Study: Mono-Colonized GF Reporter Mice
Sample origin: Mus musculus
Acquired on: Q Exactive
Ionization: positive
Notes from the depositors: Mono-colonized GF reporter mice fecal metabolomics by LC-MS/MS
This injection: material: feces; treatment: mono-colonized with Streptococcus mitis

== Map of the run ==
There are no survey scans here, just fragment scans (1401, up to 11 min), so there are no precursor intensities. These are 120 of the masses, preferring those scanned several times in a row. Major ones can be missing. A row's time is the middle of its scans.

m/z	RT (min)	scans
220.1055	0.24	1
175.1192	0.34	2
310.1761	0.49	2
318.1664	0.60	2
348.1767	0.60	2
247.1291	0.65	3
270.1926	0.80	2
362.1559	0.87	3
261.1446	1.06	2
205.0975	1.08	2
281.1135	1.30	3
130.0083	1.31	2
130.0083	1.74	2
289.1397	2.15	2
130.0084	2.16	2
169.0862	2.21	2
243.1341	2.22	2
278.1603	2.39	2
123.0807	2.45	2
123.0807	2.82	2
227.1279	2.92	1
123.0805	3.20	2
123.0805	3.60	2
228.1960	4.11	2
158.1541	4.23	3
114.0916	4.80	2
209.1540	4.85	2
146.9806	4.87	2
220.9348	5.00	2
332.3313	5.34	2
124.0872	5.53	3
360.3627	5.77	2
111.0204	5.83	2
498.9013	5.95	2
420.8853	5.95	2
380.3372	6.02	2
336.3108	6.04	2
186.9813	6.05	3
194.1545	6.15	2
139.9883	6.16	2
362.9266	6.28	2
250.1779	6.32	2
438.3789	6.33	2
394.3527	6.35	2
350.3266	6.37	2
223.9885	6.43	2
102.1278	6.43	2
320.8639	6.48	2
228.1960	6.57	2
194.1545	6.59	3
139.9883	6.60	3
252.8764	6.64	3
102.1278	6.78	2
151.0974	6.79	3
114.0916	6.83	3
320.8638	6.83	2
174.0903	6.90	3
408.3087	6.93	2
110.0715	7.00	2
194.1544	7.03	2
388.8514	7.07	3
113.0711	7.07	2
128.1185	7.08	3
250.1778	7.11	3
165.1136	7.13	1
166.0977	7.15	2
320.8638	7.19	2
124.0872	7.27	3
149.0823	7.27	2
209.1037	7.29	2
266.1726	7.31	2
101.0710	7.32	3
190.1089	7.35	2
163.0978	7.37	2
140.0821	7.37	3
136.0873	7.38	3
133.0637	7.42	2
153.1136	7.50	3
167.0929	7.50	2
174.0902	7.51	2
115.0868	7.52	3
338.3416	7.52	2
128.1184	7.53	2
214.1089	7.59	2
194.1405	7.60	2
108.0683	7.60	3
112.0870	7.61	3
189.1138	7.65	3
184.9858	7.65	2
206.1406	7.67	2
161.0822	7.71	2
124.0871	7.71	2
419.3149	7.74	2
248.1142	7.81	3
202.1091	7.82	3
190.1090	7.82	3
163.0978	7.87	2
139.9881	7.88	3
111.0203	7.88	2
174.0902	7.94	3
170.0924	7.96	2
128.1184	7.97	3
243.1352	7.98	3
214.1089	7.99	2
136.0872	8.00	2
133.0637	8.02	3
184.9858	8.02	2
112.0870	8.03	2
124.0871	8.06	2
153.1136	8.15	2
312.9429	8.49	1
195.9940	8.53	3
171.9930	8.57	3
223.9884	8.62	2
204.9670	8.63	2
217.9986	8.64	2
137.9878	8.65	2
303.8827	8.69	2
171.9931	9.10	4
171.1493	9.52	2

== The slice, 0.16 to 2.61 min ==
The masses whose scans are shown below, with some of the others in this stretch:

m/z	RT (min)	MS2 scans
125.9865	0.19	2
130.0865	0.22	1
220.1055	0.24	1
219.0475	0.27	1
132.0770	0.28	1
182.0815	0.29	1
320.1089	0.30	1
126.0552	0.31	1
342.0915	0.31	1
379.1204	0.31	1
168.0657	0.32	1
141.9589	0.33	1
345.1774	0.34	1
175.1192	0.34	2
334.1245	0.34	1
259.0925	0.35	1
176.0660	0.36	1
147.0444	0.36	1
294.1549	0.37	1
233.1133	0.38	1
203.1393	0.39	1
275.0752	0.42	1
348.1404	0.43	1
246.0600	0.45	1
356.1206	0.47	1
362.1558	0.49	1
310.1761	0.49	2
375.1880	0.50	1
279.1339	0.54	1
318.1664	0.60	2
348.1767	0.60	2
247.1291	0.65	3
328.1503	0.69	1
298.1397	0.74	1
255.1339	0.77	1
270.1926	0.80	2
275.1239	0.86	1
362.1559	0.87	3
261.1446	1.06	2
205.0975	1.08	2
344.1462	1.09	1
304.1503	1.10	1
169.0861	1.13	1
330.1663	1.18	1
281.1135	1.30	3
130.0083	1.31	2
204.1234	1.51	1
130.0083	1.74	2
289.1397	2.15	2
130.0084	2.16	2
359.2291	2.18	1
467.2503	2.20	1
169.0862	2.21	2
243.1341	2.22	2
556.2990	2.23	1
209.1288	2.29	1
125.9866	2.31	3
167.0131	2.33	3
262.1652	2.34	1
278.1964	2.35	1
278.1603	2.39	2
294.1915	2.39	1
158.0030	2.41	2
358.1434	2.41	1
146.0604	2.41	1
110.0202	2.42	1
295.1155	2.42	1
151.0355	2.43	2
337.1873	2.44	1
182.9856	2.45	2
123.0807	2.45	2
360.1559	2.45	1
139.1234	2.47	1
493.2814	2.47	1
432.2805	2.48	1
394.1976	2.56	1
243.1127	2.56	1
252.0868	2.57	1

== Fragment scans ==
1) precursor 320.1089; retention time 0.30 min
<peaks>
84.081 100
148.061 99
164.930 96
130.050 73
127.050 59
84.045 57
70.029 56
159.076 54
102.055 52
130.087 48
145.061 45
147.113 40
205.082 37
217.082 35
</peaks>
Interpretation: [M+H]+ of C11H17N3O8; a weak lead is Asp-Gly-Glu, NC(CC(=O)O)C(=O)NCC(=O)NC(CCC(=O)O)C(=O)O or something close to it. (p = 0.60).
Peak formulas, by exact mass:
m/z 70.029 C3H4NO+
m/z 84.045 C4H6NO+
m/z 84.081 C5H10N+
m/z 102.055 C4H8NO2+
m/z 127.050 C5H7N2O2+ (loss of C6H11NO6)
m/z 130.050 C5H8NO3+ (loss of C6H10N2O5)
m/z 130.087 C6H12NO2+ (loss of C5H6N2O6)
m/z 145.061 C5H9N2O3+ (loss of C6H9NO5)
m/z 147.113 C6H15N2O2+ (loss of C5H3NO6)
m/z 148.061 C5H10NO4+ (loss of C6H8N2O4)
m/z 159.076 C6H11N2O3+ (loss of C5H7NO5)
m/z 205.082 C7H13N2O5+ (loss of C4H5NO3)
m/z 217.082 C8H13N2O5+ (loss of C3H5NO3)

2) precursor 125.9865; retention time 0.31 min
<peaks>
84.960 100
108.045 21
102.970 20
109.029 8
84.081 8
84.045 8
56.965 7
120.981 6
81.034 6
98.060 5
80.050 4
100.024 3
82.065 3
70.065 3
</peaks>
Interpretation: Probably not a sample metabolite as such: calcium adduct ion, CaC3H4NO2+. (p = 0.65)

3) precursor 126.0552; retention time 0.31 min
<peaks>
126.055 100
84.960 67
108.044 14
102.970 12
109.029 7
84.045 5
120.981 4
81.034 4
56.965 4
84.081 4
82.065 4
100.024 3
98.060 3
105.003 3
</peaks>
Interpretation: The ion is C6H8NO2+.

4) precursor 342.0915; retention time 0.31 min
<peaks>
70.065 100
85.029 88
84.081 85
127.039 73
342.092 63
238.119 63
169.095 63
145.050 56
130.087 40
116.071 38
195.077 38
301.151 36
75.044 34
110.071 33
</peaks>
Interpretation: Comes out with scan 1, and together they fit one molecule, C11H17N3O8, as [M+H]+ there and [M+Na]+ here. So this ion is probably C11H17N3NaO8+.
Peak formulas, by exact mass:
m/z 70.065 C4H8N+
m/z 75.044 C3H7O2+
m/z 84.081 C5H10N+
m/z 85.029 C4H5O2+
m/z 110.071 C5H8N3+
m/z 116.071 C5H10NO2+
m/z 127.039 C6H7O3+
m/z 130.087 C6H12NO2+
m/z 145.050 C6H9O4+ (loss of C5H8N3NaO4)
m/z 169.095 C6H14N2NaO2+ (loss of C5H3NO6)
m/z 195.077 C9H11N2O3+ (loss of C2H6NNaO5)
m/z 342.092 precursor

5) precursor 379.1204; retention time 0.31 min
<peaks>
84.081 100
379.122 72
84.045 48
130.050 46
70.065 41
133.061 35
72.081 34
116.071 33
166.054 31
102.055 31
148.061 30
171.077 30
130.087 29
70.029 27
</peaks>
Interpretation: Fragments with one fitting formula: 171.077 C7H11N2O3+, 148.061 C5H10NO4+, 130.087 C6H12NO2+, 130.050 C5H8NO3+, 116.071 C5H10NO2+, 102.055 C4H8NO2+, 84.081 C5H10N+, 84.045 C4H6NO+, 72.081 C4H10N+, 70.065 C4H8N+, 70.029 C3H4NO+. Often a marker: 84.081 (lysine or pipecolate immonium), 84.045 (glutamate or glutamine fragment), 70.065 (proline immonium); isomers are possible.

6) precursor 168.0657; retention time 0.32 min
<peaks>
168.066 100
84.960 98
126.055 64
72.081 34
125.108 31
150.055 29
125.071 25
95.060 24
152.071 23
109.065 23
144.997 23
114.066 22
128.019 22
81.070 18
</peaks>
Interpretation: The ion is C8H10NO3+.

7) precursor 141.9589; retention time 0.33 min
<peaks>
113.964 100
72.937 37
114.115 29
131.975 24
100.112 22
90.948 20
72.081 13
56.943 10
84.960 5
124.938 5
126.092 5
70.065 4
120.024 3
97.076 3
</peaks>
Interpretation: Likely inorganic or metal-containing ion. (p = 0.80)

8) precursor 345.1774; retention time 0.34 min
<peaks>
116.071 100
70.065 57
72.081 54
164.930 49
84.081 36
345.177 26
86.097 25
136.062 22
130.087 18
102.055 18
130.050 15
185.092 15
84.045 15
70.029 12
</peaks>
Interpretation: Likely formula C14H24N4O6 ([M+H]+, ion C14H25N4O6+). (p = 0.85).
Peak formulas, by exact mass:
m/z 70.029 C3H4NO+
m/z 70.065 C4H8N+
m/z 72.081 C4H10N+
m/z 84.045 C4H6NO+
m/z 84.081 C5H10N+
m/z 86.097 C5H12N+
m/z 102.055 C4H8NO2+
m/z 116.071 C5H10NO2+
m/z 130.050 C5H8NO3+
m/z 130.087 C6H12NO2+
m/z 185.092 C8H13N2O3+ (loss of C6H12N2O3)
m/z 345.177 precursor

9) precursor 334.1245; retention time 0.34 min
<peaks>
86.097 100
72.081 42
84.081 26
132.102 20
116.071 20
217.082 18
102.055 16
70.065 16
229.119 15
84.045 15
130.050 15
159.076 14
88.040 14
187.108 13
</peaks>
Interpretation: [M+H]+ of C12H19N3O8; a weak lead is Asp-Ala-Glu, CC(NC(=O)C(N)CC(=O)O)C(=O)NC(CCC(=O)O)C(=O)O or something close to it. (p = 0.51).
Peak formulas, by exact mass:
m/z 70.065 C4H8N+
m/z 72.081 C4H10N+
m/z 84.045 C4H6NO+
m/z 84.081 C5H10N+
m/z 86.097 C5H12N+
m/z 88.040 C3H6NO2+
m/z 102.055 C4H8NO2+
m/z 116.071 C5H10NO2+
m/z 130.050 C5H8NO3+
m/z 132.102 C6H14NO2+
m/z 159.076 C6H11N2O3+ (loss of C6H9NO5)
m/z 187.108 C8H15N2O3+ (loss of C4H5NO5)
m/z 217.082 C8H13N2O5+ (loss of C4H7NO3)
m/z 229.119 C10H17N2O4+ (loss of C2H3NO4)

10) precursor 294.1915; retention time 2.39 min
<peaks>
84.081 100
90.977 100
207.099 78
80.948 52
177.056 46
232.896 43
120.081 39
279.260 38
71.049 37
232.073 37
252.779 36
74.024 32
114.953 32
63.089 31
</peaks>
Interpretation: Tentative composition C13H28NO6+. A better scan would help confirm this. Some main peaks are unassigned, so the spectrum may be mixed.

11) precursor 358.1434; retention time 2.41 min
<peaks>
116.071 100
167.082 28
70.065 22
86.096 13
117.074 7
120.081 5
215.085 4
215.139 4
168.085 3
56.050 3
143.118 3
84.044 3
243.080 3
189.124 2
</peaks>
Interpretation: Likely formula C15H23N3O5S ([M+H]+, ion C15H24N3O5S+). (p = 0.86).
Candidates, with the chance of each:
CSCCC(NC(=O)C1CCC(=O)N1)C(=O)N1CCCC1C(=O)O as [M+H]+ (in silico), p=0.21
Glu-Met-Pro, CSCCC(NC(=O)C(N)CCC(=O)O)C(=O)N1CCCC1C(=O)O as [M+H-H2O]+, p=0.05
not listed, p=0.74
Peak formulas, by exact mass:
m/z 70.065 C4H8N+
m/z 86.096 C5H12N+
m/z 116.071 C5H10NO2+
m/z 120.081 C8H10N+
m/z 167.082 C8H11N2O2+ (loss of C7H13NO3S)

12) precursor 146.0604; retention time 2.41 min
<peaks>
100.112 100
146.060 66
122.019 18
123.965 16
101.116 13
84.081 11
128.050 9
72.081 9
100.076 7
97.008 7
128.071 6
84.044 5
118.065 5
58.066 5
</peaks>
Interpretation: The ion is C9H8NO+. A better scan would help confirm this. Some main peaks are unassigned, so the spectrum may be mixed.

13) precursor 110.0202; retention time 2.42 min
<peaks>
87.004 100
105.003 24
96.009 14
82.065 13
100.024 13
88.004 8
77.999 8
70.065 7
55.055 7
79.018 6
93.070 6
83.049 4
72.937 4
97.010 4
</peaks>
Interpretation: Likely inorganic or metal-containing ion. (p = 0.91)

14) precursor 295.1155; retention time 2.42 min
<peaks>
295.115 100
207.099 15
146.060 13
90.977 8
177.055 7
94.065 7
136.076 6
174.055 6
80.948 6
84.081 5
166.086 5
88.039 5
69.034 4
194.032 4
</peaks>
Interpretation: Fragments with one fitting formula: 136.076 C8H10NO+, 94.065 C6H8N+, 88.039 C3H6NO2+, 84.081 C5H10N+, 69.034 C4H5O+. Often a marker: 136.076 (tyrosine immonium), 84.081 (lysine or pipecolate immonium); isomers are possible.

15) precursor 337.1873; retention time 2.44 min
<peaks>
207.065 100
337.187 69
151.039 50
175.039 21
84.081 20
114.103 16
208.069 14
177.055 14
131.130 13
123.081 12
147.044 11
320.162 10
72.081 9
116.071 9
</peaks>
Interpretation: [M+H]+ of C16H24N4O4; probably Sinapoylagmatine, COc1cc(C=CC(=O)NCCCCN=C(N)N)cc(OC)c1O or a near isomer. (p = 0.73).
Peak formulas, by exact mass:
m/z 72.081 C4H10N+
m/z 84.081 C5H10N+
m/z 114.103 C5H12N3+
m/z 116.071 C5H10NO2+
m/z 123.081 C8H11O+
m/z 131.130 C5H15N4+
m/z 147.044 C9H7O2+ (loss of C7H18N4O2)
m/z 151.039 C8H7O3+ (loss of C8H18N4O)
m/z 175.039 C10H7O3+ (loss of C6H18N4O)
m/z 177.055 C10H9O3+ (loss of C6H16N4O)
m/z 207.065 C11H11O4+ (loss of C5H14N4)
m/z 320.162 C16H22N3O4+ (loss of NH3)
m/z 337.187 precursor

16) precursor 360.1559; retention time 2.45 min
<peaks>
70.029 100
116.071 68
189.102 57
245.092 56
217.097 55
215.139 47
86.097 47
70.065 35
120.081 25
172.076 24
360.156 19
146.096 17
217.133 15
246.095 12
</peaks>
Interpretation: Tentative composition C18H22N3O5+. Another ion of the same compound would help confirm this. (p = 0.79).
Peak formulas, by exact mass:
m/z 70.029 C3H4NO+
m/z 70.065 C4H8N+
m/z 86.097 C5H12N+
m/z 116.071 C5H10NO2+
m/z 120.081 C8H10N+
m/z 146.096 C10H12N+
m/z 172.076 C11H10NO+ (loss of C7H12N2O4)
m/z 189.102 C11H13N2O+ (loss of C7H9NO4)
m/z 217.097 C12H13N2O2+ (loss of C6H9NO3)
m/z 217.133 C13H17N2O+ (loss of C5H5NO4)
m/z 245.092 C13H13N2O3+ (loss of C5H9NO2)
m/z 360.156 precursor

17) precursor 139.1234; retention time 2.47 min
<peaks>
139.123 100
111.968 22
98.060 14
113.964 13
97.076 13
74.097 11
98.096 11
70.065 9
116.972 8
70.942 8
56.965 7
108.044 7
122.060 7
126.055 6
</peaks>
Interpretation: Tentative composition C8H15N2+. This spectrum alone may not be enough to confirm it.

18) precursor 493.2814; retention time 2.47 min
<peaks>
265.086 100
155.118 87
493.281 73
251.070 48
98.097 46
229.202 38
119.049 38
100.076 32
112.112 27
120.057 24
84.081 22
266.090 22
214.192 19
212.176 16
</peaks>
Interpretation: [M+H]+ of C28H36N4O4; a weak lead is O=C1C2c3cc(ccc3OC2c2ccc(O)cc2)C2CC(O)=NCCCN1CCCCNCCCN2 or something close to it. (p = 0.51).
Candidates for C28H36N4O4 [M+H]+, with the chance of each:
O=C1C2c3cc(ccc3OC2c2ccc(O)cc2)C2CC(O)=NCCCN1CCCCNCCCN2, p=0.35
O=C1CC2NCCCNCCCCN(CCCN1)C(=O)C=Cc1ccc(O)c(c1)Oc1ccc2cc1, p=0.12
O=C1CC2NCCCNCCCCN(CCCN1)C(=O)C1c3c(cccc32)OC1c1ccc(O)cc1, p=0.11
O=C1CC2NCCCCNCCCN(CCCN1)C(=O)C1c3cc2ccc3OC1c1ccc(O)cc1, p=0.06
not listed, p=0.36
Peak formulas, by exact mass:
m/z 84.081 C5H10N+
m/z 98.097 C6H12N+
m/z 100.076 C5H10NO+
m/z 112.112 C7H14N+
m/z 119.049 C8H7O+
m/z 120.057 C8H8O+•
m/z 155.118 C8H15N2O+
m/z 212.176 C11H22N3O+
m/z 214.192 C11H24N3O+
m/z 229.202 C11H25N4O+
m/z 251.070 C16H11O3+
m/z 265.086 C17H13O3+
m/z 493.281 precursor

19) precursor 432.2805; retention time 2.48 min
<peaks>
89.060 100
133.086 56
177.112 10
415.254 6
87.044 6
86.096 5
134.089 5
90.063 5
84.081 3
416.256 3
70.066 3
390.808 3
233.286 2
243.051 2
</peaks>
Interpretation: [M+NH4]+ of C18H38O10, probably Nonaethylene glycol, OCCOCCOCCOCCOCCOCCOCCOCCOCCO. (p = 0.86). Likely class: Organooxygen compounds.
Candidates for C18H38O10 [M+NH4]+, with the chance of each:
Nonaethylene glycol, OCCOCCOCCOCCOCCOCCOCCOCCOCCO, p=0.86
not listed, p=0.14
Peak formulas, by exact mass:
m/z 87.044 C4H7O2+
m/z 89.060 C4H9O2+ (piece *CCOCCO)
m/z 133.086 C6H13O3+ (piece *CCOCCOCCO)
m/z 177.112 C8H17O4+ (piece *CCOCCOCCOCCO)
m/z 415.254 C18H39O10+ (loss of NH3)

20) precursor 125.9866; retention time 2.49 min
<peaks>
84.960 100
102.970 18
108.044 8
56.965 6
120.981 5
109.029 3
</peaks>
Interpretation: Probably not a sample metabolite as such: calcium adduct ion, CaC3H4NO2+. (p = 0.65)

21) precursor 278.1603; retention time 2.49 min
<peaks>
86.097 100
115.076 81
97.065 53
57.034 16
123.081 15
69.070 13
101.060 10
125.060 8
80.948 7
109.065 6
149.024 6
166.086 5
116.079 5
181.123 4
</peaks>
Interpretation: The ion is C12H24NO6+. A better scan would help confirm this. (p = 0.93).
Peak formulas, by exact mass:
m/z 57.034 C3H5O+
m/z 69.070 C5H9+
m/z 97.065 C6H9O+ (loss of C6H15NO5)
m/z 101.060 C5H9O2+ (loss of C7H15NO4)
m/z 109.065 C7H9O+
m/z 115.076 C6H11O2+ (loss of C6H13NO4)
m/z 123.081 C8H11O+
m/z 125.060 C7H9O2+
m/z 149.024 C8H5O3+
m/z 166.086 C9H12NO2+
m/z 181.123 C11H17O2+

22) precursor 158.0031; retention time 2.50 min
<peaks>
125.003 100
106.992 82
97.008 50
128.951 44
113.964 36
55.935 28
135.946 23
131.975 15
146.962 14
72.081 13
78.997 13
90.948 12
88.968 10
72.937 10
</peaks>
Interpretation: Probably not a sample metabolite as such: iron adduct ion, FeC5H10O2+. A better scan would help confirm this. (p = 0.95)

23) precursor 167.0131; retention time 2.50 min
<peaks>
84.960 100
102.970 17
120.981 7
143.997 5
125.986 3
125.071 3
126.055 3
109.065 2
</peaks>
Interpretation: Likely inorganic or metal-containing ion. (p = 0.80)

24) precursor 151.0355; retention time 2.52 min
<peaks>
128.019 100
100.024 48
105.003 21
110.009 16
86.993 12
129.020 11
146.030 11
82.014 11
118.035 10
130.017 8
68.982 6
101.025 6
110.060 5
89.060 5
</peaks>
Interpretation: Probably not a sample metabolite as such: magnesium adduct ion, MgC5H7N2O2+. (p = 0.79)

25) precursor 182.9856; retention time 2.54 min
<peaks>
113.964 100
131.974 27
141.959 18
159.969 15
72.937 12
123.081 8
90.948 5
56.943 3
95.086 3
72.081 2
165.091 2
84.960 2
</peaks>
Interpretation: Likely inorganic or metal-containing ion. (p = 0.80)

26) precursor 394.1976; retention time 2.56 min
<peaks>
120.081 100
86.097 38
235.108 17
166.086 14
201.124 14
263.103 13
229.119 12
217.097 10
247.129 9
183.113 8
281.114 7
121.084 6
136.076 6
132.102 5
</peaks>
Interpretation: Likely formula C19H27N3O6 ([M+H]+, ion C19H28N3O6+). (p = 0.97). Likely class: Polypeptides.
Candidates for C19H27N3O6 [M+H]+, with the chance of each:
Phe-Asp-Ile, CCC(C)C(NC(=O)C(CC(=O)O)NC(=O)C(N)Cc1ccccc1)C(=O)O, p=0.19
Phe-Asp-Leu, CC(C)CC(NC(=O)C(CC(=O)O)NC(=O)C(N)Cc1ccccc1)C(=O)O, p=0.13
not listed, p=0.68
Peak formulas, by exact mass:
m/z 86.097 C5H12N+
m/z 120.081 C8H10N+
m/z 132.102 C6H14NO2+
m/z 136.076 C8H10NO+
m/z 166.086 C9H12NO2+
m/z 183.113 C9H15N2O2+
m/z 201.124 C9H17N2O3+ (loss of C10H11NO3)
m/z 217.097 C12H13N2O2+ (loss of C7H15NO4)
m/z 229.119 C10H17N2O4+ (loss of C9H11NO2)
m/z 235.108 C12H15N2O3+ (loss of C7H13NO3)
m/z 247.129 C10H19N2O5+ (loss of C9H9NO)
m/z 263.103 C13H15N2O4+ (loss of C6H13NO2)
m/z 281.114 C13H17N2O5+ (loss of C6H11NO)

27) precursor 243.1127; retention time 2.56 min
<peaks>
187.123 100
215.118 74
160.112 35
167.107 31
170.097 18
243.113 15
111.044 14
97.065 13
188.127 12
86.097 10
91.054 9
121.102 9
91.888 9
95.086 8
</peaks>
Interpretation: Tentative composition C14H15N2O2+. (p = 0.74).
Peak formulas, by exact mass:
m/z 91.054 C7H7+ (loss of C7H8N2O2)
m/z 95.086 C7H11+ (loss of C7H4N2O2)
m/z 97.065 C6H9O+ (loss of C8H6N2O)
m/z 111.044 C6H7O2+ (loss of C8H8N2)
m/z 160.112 C11H14N+ (loss of C3HNO2)
m/z 170.097 C12H12N+ (loss of C2H3NO2)
m/z 187.123 C12H15N2+ (loss of C2O2)
m/z 215.118 C13H15N2O+ (loss of CO)
m/z 243.113 precursor

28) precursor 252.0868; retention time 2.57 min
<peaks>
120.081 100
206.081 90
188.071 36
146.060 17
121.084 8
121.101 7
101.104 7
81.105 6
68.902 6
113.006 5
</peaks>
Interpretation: [M+H]+ of C12H13NO5, probably n-carboxyacetyl-d-phenylalanine, O=C(O)CC(=O)NC(Cc1ccccc1)C(=O)O. (p = 0.74). Likely class: Carboxylic acids and derivatives.
Candidates for C12H13NO5 [M+H]+, with the chance of each:
n-carboxyacetyl-d-phenylalanine, O=C(O)CC(=O)NC(Cc1ccccc1)C(=O)O, p=0.74
not listed, p=0.26
Peak formulas, by exact mass:
m/z 120.081 C8H10N+ phenylalanine immonium
m/z 121.101 C9H13+ (loss of C3HNO5)
m/z 146.060 C9H8NO+ (loss of C3H6O4)
m/z 188.071 C11H10NO2+ (loss of CH2O2 + H2O)
m/z 206.081 C11H12NO3+ (loss of CH2O2)

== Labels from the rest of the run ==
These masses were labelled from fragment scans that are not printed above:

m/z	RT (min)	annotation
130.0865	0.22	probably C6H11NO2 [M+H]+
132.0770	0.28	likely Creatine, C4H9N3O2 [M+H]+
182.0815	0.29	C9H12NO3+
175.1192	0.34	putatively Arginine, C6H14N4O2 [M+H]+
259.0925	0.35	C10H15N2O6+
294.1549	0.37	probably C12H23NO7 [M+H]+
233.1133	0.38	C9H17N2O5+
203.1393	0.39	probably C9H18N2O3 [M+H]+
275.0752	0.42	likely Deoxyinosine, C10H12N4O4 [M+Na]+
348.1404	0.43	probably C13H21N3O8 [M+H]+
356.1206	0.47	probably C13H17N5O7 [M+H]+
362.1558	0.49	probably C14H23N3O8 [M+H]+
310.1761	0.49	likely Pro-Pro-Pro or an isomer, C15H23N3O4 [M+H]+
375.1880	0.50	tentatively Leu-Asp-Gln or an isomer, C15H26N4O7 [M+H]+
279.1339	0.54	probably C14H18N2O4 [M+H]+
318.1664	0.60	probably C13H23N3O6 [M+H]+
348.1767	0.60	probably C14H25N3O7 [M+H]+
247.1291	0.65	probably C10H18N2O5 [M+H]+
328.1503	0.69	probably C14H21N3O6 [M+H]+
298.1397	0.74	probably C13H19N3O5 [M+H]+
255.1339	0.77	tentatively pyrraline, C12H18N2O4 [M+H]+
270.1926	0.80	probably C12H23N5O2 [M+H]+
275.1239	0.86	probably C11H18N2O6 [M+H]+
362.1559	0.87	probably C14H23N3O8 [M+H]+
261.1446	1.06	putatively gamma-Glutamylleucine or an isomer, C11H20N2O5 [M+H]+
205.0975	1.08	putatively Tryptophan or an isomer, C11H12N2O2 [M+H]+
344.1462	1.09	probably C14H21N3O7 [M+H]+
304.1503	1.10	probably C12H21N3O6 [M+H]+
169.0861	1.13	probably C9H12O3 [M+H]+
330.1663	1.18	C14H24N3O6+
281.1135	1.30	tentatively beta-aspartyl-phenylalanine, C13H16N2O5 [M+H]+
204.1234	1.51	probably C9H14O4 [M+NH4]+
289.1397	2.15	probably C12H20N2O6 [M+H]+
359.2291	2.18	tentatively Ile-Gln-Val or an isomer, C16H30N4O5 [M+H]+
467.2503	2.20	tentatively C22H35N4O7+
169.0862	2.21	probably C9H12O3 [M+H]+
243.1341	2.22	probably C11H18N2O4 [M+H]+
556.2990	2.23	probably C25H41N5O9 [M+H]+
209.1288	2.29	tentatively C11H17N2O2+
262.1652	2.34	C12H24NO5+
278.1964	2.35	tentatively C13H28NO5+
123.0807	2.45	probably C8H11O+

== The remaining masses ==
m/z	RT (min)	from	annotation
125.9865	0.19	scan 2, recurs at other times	probably a calcium adduct ion (perhaps background, or a peak's tail)
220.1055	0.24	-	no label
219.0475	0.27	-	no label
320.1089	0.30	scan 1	tentatively Asp-Gly-Glu or an isomer, C11H17N3O8 [M+H]+
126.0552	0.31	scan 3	probably C6H8NO2+
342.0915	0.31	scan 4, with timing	probably [M+Na]+ of the molecule that gives 320.1089 (tentatively Asp-Gly-Glu or an isomer)
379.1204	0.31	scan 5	no label
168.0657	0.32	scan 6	probably C8H10NO3+
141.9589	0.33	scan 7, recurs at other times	probably an inorganic or metal-containing ion (perhaps background, or a peak's tail)
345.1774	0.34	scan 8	probably C14H24N4O6 [M+H]+
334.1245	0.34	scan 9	tentatively Asp-Ala-Glu or an isomer, C12H19N3O8 [M+H]+
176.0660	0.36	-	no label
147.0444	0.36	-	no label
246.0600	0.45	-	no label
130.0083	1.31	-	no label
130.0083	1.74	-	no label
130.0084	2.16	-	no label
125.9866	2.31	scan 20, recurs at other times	probably a calcium adduct ion (perhaps background, or a peak's tail)
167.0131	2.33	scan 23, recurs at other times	probably an inorganic or metal-containing ion (perhaps background, or a peak's tail)
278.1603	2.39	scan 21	probably C12H24NO6+
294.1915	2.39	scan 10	tentatively C13H28NO6+ (the spectrum may be mixed)
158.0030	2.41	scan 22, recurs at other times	probably an iron adduct ion (perhaps background, or a peak's tail)
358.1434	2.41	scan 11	probably C15H23N3O5S [M+H]+
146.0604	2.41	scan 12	probably C9H8NO+ (the spectrum may be mixed)
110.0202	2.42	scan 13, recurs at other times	probably an inorganic or metal-containing ion (perhaps background, or a peak's tail)
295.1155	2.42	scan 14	no label
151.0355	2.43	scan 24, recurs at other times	probably a magnesium adduct ion (perhaps background, or a peak's tail)
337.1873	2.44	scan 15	likely Sinapoylagmatine or an isomer, C16H24N4O4 [M+H]+
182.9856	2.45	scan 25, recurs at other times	probably an inorganic or metal-containing ion (perhaps background, or a peak's tail)
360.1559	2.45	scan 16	tentatively C18H22N3O5+
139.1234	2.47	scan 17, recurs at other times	tentatively C8H15N2+ (perhaps background, or a peak's tail)
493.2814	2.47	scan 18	tentatively O=C1C2c3cc(ccc3OC2c2ccc(O)cc2)C2CC(O)=NCCCN1CCCCNCCCN2 or an isomer, C28H36N4O4 [M+H]+
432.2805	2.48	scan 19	likely Nonaethylene glycol, C18H38O10 [M+NH4]+, usually a lab contaminant
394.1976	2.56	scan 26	probably C19H27N3O6 [M+H]+
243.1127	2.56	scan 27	tentatively C14H15N2O2+
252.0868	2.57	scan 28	likely n-carboxyacetyl-d-phenylalanine, C12H13NO5 [M+H]+

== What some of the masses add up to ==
- At 0.30 min, 2 masses probably come from one molecule, tentatively Asp-Gly-Glu or an isomer (C11H17N3O8): 320.1089 [M+H]+ and 342.0915 [M+Na]+.